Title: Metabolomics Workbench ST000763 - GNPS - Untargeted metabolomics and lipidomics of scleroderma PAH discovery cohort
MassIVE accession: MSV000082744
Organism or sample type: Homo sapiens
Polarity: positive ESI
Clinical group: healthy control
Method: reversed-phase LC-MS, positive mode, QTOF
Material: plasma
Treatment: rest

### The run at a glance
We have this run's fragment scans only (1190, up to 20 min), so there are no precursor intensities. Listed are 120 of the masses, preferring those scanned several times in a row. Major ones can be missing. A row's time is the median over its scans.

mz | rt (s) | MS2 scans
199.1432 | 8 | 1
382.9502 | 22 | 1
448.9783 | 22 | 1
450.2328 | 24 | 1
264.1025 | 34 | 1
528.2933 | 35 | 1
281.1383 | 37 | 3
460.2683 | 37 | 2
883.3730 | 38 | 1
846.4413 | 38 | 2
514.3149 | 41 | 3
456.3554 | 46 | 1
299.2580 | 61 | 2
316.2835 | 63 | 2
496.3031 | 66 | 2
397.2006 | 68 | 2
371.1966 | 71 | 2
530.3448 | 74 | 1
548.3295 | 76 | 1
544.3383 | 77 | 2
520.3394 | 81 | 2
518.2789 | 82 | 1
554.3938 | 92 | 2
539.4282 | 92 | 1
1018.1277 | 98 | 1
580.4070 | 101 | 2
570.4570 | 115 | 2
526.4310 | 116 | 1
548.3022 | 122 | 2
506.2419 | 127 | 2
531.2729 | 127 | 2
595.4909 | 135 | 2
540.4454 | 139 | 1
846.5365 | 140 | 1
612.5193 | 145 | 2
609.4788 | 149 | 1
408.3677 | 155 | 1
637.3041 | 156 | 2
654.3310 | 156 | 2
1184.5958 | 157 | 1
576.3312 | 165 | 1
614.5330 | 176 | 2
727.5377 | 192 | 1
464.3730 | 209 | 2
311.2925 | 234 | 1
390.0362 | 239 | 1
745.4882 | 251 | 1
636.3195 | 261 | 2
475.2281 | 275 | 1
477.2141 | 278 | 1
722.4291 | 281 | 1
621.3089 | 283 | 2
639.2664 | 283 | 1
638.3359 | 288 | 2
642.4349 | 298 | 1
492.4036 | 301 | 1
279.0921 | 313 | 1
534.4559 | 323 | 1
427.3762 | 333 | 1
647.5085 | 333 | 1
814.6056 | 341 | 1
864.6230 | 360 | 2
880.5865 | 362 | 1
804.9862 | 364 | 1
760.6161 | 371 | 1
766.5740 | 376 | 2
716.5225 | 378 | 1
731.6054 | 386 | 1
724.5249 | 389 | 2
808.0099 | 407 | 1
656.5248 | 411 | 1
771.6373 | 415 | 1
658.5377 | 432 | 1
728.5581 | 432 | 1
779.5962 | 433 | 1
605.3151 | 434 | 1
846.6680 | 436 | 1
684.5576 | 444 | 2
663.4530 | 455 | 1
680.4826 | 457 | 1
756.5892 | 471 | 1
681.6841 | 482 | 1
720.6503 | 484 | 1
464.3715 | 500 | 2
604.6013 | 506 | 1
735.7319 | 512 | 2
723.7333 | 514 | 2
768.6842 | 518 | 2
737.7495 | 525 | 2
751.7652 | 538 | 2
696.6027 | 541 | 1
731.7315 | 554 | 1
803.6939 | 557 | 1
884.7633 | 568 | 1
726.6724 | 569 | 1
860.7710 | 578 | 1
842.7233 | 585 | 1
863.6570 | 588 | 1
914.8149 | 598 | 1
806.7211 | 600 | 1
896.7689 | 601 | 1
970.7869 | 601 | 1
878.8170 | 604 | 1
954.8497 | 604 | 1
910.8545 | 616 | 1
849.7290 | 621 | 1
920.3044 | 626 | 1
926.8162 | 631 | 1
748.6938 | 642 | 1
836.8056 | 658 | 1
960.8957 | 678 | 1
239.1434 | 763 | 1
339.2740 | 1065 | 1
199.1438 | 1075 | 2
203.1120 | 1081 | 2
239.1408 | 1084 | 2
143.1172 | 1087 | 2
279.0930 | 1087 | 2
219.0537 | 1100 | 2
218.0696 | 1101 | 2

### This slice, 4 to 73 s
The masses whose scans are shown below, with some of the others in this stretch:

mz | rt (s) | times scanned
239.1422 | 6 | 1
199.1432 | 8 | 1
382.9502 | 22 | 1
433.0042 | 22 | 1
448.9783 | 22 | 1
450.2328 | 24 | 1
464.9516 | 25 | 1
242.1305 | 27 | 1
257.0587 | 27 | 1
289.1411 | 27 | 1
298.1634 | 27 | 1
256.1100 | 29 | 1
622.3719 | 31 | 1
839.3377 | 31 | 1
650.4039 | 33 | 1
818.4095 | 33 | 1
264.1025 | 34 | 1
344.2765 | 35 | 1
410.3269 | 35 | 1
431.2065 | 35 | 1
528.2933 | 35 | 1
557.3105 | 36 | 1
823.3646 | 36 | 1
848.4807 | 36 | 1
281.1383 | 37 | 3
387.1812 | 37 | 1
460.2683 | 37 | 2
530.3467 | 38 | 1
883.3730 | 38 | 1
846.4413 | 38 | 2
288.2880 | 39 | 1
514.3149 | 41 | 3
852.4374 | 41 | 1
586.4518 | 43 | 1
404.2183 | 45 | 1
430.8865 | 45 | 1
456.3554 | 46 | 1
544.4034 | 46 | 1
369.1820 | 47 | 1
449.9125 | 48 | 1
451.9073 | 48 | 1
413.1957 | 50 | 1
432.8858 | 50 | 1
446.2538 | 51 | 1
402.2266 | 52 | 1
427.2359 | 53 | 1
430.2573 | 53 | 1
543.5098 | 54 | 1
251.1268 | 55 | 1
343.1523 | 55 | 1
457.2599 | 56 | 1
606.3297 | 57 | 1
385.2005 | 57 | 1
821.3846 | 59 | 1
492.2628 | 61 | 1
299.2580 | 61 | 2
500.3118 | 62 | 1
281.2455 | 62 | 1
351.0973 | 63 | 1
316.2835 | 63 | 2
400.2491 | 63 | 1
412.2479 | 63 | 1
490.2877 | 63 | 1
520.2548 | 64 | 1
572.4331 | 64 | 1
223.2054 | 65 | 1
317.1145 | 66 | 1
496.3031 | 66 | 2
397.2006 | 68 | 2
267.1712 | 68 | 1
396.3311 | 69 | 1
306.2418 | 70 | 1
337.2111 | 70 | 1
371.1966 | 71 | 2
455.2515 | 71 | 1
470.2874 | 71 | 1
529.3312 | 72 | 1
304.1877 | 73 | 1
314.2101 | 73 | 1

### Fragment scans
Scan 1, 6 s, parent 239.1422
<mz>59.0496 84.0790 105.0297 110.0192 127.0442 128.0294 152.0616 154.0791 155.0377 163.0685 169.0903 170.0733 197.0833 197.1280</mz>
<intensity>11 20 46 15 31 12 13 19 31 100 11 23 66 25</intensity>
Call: Small ions: 59.0496 C3H7O+. No confident formula. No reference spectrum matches.

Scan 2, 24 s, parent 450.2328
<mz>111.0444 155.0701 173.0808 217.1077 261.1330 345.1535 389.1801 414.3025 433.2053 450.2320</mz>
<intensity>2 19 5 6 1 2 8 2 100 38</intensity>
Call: Likely 1,4,7,14,17,20-hexaoxacyclohexacosane-8,13,21,26-tetrone, O=C1CCCCC(=O)OCCOCCOC(=O)CCCCC(=O)OCCOCCO1 (C20H32O10, [M+NH4]+). Estimated probability 0.74. Likely class: Carboxylic acids and derivatives.
Chance of each structure for C20H32O10 [M+NH4]+:
1,4,7,14,17,20-hexaoxacyclohexacosane-8,13,21,26-tetrone, O=C1CCCCC(=O)OCCOCCOC(=O)CCCCC(=O)OCCOCCO1, p=74%
other, p=26%
Assigned peaks:
155.0701 C8H11O3+
173.0808 C8H13O4+
217.1077 C10H17O5+
389.1801 C18H29O9+ (C2H7NO lost)
433.2053 C20H33O10+ (NH3 lost)
450.2320 C20H36NO10+ (precursor)

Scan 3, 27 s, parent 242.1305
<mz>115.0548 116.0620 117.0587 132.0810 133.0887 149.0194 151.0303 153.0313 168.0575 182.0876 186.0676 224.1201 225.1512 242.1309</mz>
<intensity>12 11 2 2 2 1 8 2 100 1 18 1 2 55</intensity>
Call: Best structure, with high confidence: threo-Dihydrobupropion, CC(NC(C)(C)C)C(O)c1cccc(Cl)c1 (C13H20ClNO, [M+H]+). Estimated probability 0.92. Likely class: Benzene and substituted derivatives.
Chance of each structure for C13H20ClNO [M+H]+:
threo-Dihydrobupropion, CC(NC(C)(C)C)C(O)c1cccc(Cl)c1, p=92%
other, p=8%
Assigned peaks:
115.0548 C9H7+
116.0620 C9H8+•
168.0575 C9H11ClN+ (C4H10O lost)
186.0676 C9H13ClNO+ (*NC(C)C(O)c1cccc(Cl)c1)
242.1309 C13H21ClNO+ (precursor)

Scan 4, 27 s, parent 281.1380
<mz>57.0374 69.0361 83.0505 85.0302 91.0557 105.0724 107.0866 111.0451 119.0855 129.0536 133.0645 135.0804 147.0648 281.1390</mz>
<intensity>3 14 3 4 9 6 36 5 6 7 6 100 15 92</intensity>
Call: Ion formula C15H21O5+; adduct and structure open. Estimated probability 0.99.
Assigned peaks:
107.0866 C8H11+ (C7H10O5 lost)
111.0451 C6H7O2+ (C9H14O3 lost)
119.0855 C9H11+ (C6H10O5 lost)
133.0645 C9H9O+ (C6H12O4 lost)
135.0804 C9H11O+ (C6H10O4 lost)
147.0648 C6H11O4+ (C9H10O lost)
281.1390 C15H21O5+ (precursor)

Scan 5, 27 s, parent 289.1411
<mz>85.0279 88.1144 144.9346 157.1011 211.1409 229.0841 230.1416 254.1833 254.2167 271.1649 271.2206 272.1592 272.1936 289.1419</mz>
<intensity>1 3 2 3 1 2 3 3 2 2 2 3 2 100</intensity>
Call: Ion formula probably C15H22NaO4+.

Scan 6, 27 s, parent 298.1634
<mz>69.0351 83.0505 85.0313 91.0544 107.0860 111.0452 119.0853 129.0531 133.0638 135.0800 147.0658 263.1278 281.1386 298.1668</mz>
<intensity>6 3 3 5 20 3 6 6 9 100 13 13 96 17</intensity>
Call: Ion C15H24NO5+, likely [M+NH4]+ of C15H20O5; structure open. Estimated probability 0.82.
Assigned peaks:
91.0544 C7H7+
107.0860 C8H11+ (C7H13NO5 lost)
119.0853 C9H11+ (C6H13NO5 lost)
135.0800 C9H11O+ (C6H13NO4 lost)
147.0658 C6H11O4+ (C9H13NO lost)
263.1278 C15H19O4+ (H2O + NH3 lost)
281.1386 C15H21O5+ (NH3 lost)
298.1668 C15H24NO5+ (precursor)

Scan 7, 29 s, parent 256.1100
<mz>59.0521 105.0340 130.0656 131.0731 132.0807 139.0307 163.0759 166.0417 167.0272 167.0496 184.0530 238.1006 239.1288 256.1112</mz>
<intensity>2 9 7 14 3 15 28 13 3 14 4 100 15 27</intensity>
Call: [M+H]+ of C13H18ClNO2. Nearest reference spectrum Radafaxine, CC1NC(C)(C)COC1(O)c1cccc(Cl)c1; the fit is partial, so an isomer is as likely. Ambiguous: hydroxybupropion (CC(NC(C)(C)CO)C(=O)c1cccc(Cl)c1) fits too. Belongs to Organoheterocyclic compounds / Oxazinanes.
Assigned peaks:
130.0656 C9H8N+
131.0731 C9H9N+•
132.0807 C9H10N+ (C4H9ClO2 lost)
139.0307 C8H8Cl+ (C5H11NO2 lost)
166.0417 C9H9ClN+ (C4H10O2 lost)
167.0496 C9H10ClN+•
184.0530 C9H11ClNO+ (C4H8O lost)
238.1006 C13H17ClNO+ (H2O lost)
256.1112 C13H19ClNO2+ (precursor)

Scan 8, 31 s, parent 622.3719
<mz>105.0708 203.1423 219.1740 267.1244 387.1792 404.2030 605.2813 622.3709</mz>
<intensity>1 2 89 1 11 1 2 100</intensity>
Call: Tentative formulas, best first: C30H57NO10P+, score 0.34; C37H52NO7+, score 0.26. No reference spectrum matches.

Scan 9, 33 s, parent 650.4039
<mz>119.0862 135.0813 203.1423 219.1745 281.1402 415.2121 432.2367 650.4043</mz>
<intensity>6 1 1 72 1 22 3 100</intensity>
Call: Tentative formulas, best first: C39H56NO7+, score 0.50. The first would be C39H55NO7 as [M+H]+. If C39H56NO7+: assigned product ions: 432.2367 C24H34NO6+, 415.2121 C24H31O6+, 219.1745 C15H23O+, 119.0862 C9H11+. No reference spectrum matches.

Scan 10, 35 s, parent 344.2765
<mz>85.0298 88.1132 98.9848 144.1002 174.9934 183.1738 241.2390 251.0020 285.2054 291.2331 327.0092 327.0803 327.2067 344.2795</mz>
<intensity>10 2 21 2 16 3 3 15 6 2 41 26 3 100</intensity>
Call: Ion formula probably C19H38NO4+. Much of the strong signal is not assigned to this ion.

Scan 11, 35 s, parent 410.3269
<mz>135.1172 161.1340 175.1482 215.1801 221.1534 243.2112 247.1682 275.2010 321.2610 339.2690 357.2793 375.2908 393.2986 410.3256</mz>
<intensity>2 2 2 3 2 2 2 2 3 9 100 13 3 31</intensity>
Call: ChenoDeoxyCholic acid, CC(CCC(=O)O)C1CCC2C3C(O)CC4CC(O)CCC4(C)C3CCC12C or a close isomer (C24H40O4, [M+NH4]+). Estimated probability 0.96. Likely class: Steroids and steroid derivatives.
Assigned peaks:
339.2690 C24H35O+
357.2793 C24H37O2+ (2 H2O + NH3 lost)
375.2908 C24H39O3+ (H2O + NH3 lost)
410.3256 C24H44NO4+ (precursor)

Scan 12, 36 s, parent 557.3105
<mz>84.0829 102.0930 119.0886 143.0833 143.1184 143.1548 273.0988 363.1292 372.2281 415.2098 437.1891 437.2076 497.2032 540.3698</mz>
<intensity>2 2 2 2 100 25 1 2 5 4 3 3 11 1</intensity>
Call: Small ions: 143.1548 C8H19N2+, 143.1184 C7H15N2O+. No confident formula. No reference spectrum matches.

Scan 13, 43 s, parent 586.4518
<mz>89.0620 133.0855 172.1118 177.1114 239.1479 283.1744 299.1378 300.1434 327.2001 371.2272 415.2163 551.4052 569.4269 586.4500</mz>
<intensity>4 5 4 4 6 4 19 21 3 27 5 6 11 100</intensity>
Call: Mass differences fit NH3 to 569.4269. Small ions: 172.1118 C12H14N+. No confident formula. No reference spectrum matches.

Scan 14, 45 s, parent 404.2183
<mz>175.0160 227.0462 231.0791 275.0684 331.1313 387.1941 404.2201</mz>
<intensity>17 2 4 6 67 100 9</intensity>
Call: Reads as metal adduct ion. Estimated probability 0.57.

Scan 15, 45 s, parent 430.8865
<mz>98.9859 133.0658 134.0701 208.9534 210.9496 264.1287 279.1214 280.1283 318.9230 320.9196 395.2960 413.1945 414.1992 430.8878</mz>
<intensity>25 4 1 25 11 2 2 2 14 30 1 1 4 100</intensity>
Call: Reads as inorganic or metal-containing ion. Estimated probability 0.80.

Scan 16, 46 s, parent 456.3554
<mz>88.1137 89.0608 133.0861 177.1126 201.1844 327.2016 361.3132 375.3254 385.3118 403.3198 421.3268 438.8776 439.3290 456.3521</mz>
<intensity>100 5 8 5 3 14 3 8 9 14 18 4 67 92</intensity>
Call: Mass differences fit NH3 to 439.3290. Small ions: 89.0608 C4H9O2+. No confident formula. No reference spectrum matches.

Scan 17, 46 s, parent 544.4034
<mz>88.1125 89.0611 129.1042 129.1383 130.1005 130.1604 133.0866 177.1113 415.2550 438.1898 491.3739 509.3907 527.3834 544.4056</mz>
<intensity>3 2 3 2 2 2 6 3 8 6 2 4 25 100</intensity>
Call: Ion formula probably C26H58NO10+. This spectrum alone may not be enough to confirm it.

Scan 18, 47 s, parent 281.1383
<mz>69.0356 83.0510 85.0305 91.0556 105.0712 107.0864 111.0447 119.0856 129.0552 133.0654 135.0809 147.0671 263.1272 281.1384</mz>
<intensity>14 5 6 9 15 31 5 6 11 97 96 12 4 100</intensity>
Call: Ion formula C15H21O5+; adduct and structure open. Estimated probability 0.99.
Assigned peaks:
107.0864 C8H11+ (C7H10O5 lost)
111.0447 C6H7O2+ (C9H14O3 lost)
119.0856 C9H11+ (C6H10O5 lost)
129.0552 C6H9O3+ (C9H12O2 lost)
133.0654 C9H9O+ (C6H12O4 lost)
135.0809 C9H11O+ (C6H10O4 lost)
263.1272 C15H19O4+ (H2O lost)
281.1384 C15H21O5+ (precursor)

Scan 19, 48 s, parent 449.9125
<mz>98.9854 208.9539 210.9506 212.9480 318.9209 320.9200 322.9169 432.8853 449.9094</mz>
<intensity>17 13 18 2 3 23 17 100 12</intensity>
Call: Reads as inorganic or metal-containing ion. Estimated probability 0.80.

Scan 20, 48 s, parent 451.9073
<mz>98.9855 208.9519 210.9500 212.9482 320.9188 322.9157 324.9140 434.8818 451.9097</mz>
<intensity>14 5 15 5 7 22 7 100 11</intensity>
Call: Reads as inorganic or metal-containing ion. Estimated probability 0.80.

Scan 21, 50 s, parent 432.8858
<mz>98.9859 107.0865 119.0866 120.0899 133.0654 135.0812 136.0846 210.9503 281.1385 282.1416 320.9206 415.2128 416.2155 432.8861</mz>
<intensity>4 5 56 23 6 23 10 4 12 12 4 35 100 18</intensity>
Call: Small ions: 135.0812 C9H11O+, 119.0866 C9H11+. No confident formula. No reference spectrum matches.

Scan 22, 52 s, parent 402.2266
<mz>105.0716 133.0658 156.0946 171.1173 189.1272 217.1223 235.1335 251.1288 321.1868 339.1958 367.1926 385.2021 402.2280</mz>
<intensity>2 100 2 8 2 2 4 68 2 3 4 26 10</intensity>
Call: Ion formula probably C23H32NO5+. Estimated probability 0.67.
Assigned peaks:
133.0658 C9H9O+
171.1173 C13H15+
235.1335 C14H19O3+ (C9H13NO2 lost)
251.1288 C14H19O4+ (C9H13NO lost)
367.1926 C23H27O4+ (H2O + NH3 lost)
385.2021 C23H29O5+ (NH3 lost)
402.2280 C23H32NO5+ (precursor)

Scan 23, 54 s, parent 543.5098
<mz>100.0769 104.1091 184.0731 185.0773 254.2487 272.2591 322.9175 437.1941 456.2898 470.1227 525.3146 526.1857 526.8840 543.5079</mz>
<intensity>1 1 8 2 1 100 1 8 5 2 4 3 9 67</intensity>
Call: Ion formula probably C32H67N2O4+. Estimated probability 0.70.
Assigned peaks:
272.2591 C16H34NO2+
543.5079 C32H67N2O4+ (precursor)

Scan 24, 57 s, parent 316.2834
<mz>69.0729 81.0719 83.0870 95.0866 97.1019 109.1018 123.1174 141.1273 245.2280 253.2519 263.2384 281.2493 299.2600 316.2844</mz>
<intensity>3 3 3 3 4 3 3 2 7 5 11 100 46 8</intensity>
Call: Ion C18H38NO3+, likely [M+NH4]+ of C18H34O3; structure open. Estimated probability 0.98. Likely class: Fatty Acyls.
Chance of each structure for C18H34O3 [M+NH4]+:
10-Oxooctadecanoic acid, CCCCCCCCC(=O)CCCCCCCCC(=O)O, p=19%
FA 18:1+1O, CCCCCCCCC1OC1CCCCCCCC(=O)O, p=13%
9-Oxooctadecanoic acid, CCCCCCCCCC(=O)CCCCCCCC(=O)O, p=10%
8-oxo-octadecanoic acid, CCCCCCCCCCC(=O)CCCCCCC(=O)O, p=3%
12-Oxooctadecanoic acid, CCCCCCC(=O)CCCCCCCCCCC(=O)O, p=3%
other, p=52%
Assigned peaks:
245.2280 C18H29+
253.2519 C17H33O+ (CH5NO2 lost)
263.2384 C18H31O+ (2 H2O + NH3 lost)
281.2493 C18H33O2+ (H2O + NH3 lost)
299.2600 C18H35O3+ (NH3 lost)
316.2844 C18H38NO3+ (precursor)

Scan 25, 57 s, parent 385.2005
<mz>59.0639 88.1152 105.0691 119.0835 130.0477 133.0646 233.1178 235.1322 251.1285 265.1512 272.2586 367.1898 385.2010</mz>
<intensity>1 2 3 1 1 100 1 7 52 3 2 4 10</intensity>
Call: Ion formula C23H29O5+; adduct and structure open. Estimated probability 0.99.
Assigned peaks:
133.0646 C9H9O+
235.1322 C14H19O3+ (C9H10O2 lost)
251.1285 C14H19O4+ (C9H10O lost)
367.1898 C23H27O4+ (H2O lost)
385.2010 C23H29O5+ (precursor)

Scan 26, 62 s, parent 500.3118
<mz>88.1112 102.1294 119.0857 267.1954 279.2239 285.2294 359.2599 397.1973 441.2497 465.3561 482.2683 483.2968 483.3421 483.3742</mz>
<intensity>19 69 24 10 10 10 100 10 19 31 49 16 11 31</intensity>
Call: Small ions: 119.0857 C9H11+. No confident formula. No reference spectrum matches.

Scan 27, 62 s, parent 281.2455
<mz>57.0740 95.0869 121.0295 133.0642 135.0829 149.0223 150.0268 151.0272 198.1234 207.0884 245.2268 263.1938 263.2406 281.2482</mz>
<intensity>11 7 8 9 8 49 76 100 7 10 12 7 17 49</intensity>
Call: Ion formula C18H33O2+; adduct and structure open. A better scan would help confirm this. Much of the strong signal is not assigned to this ion.

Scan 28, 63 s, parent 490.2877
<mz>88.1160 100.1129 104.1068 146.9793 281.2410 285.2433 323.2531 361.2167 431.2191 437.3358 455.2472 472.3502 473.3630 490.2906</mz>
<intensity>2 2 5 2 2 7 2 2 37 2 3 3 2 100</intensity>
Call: A weak lead: LPC 14:0, C22H46NO7P, [M+Na]+. Estimated probability 0.50.
Assigned peaks:
100.1129 C6H14N+
104.1068 C5H14NO+
285.2433 C17H33O3+
431.2191 C19H37NaO7P+ (C3H9N lost)
490.2906 C22H46NNaO7P+ (precursor)

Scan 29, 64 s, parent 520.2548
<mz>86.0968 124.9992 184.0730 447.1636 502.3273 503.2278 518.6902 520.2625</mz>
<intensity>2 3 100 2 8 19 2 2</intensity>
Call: Mass differences fit NH3 to 503.2278. Tentative formulas, best first: C27H38NO9+, score 0.70. The first would be C27H34O9 as [M+NH4]+. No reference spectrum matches.

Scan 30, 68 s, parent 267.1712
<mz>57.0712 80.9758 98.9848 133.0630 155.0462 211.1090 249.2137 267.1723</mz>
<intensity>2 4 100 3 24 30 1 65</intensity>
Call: Best structure, with high confidence: Tributyl phosphate, CCCCOP(=O)(OCCCC)OCCCC (C12H27O4P, [M+H]+). Estimated probability 0.92. Likely class: Organic phosphoric acids and derivatives.
Chance of each structure for C12H27O4P [M+H]+:
Tributyl phosphate, CCCCOP(=O)(OCCCC)OCCCC, p=92%
other, p=8%
Assigned peaks:
98.9848 H4O4P+ (C12H24 lost)
155.0462 C4H12O4P+ (C8H16 lost)
211.1090 C8H20O4P+ (*OP(=O)(OCCCC)OCCCC)
267.1723 C12H28O4P+ (precursor)

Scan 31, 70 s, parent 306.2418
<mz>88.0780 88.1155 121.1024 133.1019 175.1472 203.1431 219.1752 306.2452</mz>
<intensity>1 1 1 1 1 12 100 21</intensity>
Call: Ion formula C19H32NO2+; adduct and structure open. Estimated probability 0.99. Likely class: Benzene and substituted derivatives.
Assigned peaks:
203.1431 C14H19O+ (C5H13NO lost)
219.1752 C15H23O+ (C4H9NO lost)
306.2452 C19H32NO2+ (precursor)

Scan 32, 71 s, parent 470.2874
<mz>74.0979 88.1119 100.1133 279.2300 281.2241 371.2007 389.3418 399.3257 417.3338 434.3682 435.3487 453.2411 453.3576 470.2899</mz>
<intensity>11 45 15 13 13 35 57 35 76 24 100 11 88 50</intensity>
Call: Small ions: 88.1119 C5H14N+. No confident formula. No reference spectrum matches.

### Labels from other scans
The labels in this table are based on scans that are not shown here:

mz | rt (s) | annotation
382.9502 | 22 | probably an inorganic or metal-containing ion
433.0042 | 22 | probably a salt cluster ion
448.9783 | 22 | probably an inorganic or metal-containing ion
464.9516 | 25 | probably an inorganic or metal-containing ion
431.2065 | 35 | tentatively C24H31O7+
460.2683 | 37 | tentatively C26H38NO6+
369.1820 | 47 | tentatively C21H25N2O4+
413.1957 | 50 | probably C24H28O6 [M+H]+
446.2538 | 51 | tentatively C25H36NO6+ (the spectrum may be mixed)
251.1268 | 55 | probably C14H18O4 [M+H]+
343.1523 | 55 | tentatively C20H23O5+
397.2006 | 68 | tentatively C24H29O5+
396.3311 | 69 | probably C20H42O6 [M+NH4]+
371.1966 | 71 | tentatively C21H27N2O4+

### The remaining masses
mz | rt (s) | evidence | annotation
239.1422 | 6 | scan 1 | unknown
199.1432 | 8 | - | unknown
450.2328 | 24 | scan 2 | likely 1,4,7,14,17,20-hexaoxacyclohexacosane-8,13,21,26-tetrone, C20H32O10 [M+NH4]+, usually a lab contaminant
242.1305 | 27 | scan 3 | threo-Dihydrobupropion, C13H20ClNO [M+H]+
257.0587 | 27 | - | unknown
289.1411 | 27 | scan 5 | tentatively C15H22NaO4+
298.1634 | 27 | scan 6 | probably C15H20O5 [M+NH4]+
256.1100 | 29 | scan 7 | tentatively Radafaxine or an isomer, C13H18ClNO2 [M+H]+
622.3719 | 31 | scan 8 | unknown
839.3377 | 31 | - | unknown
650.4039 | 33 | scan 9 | unknown
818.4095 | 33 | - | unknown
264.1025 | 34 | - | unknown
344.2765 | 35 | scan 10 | tentatively C19H38NO4+ (the spectrum may be mixed)
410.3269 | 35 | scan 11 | ChenoDeoxyCholic acid or an isomer, C24H40O4 [M+NH4]+
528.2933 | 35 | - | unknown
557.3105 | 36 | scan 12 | unknown
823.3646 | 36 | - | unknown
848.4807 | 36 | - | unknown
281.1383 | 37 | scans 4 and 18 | C15H21O5+
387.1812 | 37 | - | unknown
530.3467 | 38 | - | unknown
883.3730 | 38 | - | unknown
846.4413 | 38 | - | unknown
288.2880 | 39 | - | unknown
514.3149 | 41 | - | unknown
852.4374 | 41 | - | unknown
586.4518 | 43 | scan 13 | unknown
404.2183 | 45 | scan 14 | probably a metal adduct ion
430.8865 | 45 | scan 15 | probably an inorganic or metal-containing ion
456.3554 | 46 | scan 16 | unknown
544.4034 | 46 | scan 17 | tentatively C26H58NO10+
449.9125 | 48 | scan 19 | probably an inorganic or metal-containing ion
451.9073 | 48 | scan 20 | probably an inorganic or metal-containing ion
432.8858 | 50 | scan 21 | unknown
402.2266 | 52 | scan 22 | tentatively C23H32NO5+
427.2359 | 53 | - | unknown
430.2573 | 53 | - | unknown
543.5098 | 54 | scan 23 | tentatively C32H67N2O4+
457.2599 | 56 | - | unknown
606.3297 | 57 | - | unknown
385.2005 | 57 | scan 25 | C23H29O5+
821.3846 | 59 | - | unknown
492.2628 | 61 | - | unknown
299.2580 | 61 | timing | probably [M+H]+ of the molecule that gives 316.2835 (C18H34O3)
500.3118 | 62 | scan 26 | unknown
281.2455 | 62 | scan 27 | probably C18H33O2+ (the spectrum may be mixed)
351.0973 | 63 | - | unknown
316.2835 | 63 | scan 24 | probably C18H34O3 [M+NH4]+
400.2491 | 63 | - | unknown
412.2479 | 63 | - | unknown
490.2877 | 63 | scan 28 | tentatively LPC 14:0, C22H46NO7P [M+Na]+
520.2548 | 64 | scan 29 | unknown
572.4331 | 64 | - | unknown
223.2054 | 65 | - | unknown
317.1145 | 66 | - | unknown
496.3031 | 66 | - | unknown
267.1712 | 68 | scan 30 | Tributyl phosphate, C12H27O4P [M+H]+, usually a lab contaminant
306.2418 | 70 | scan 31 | C19H32NO2+
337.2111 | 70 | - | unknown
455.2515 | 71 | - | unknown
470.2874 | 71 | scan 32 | unknown
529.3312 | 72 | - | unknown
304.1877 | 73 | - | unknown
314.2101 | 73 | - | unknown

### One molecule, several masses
- At 63 s, 2 masses probably come from one molecule, C18H34O3: 316.2835 [M+NH4]+ and 299.2580 [M+H]+.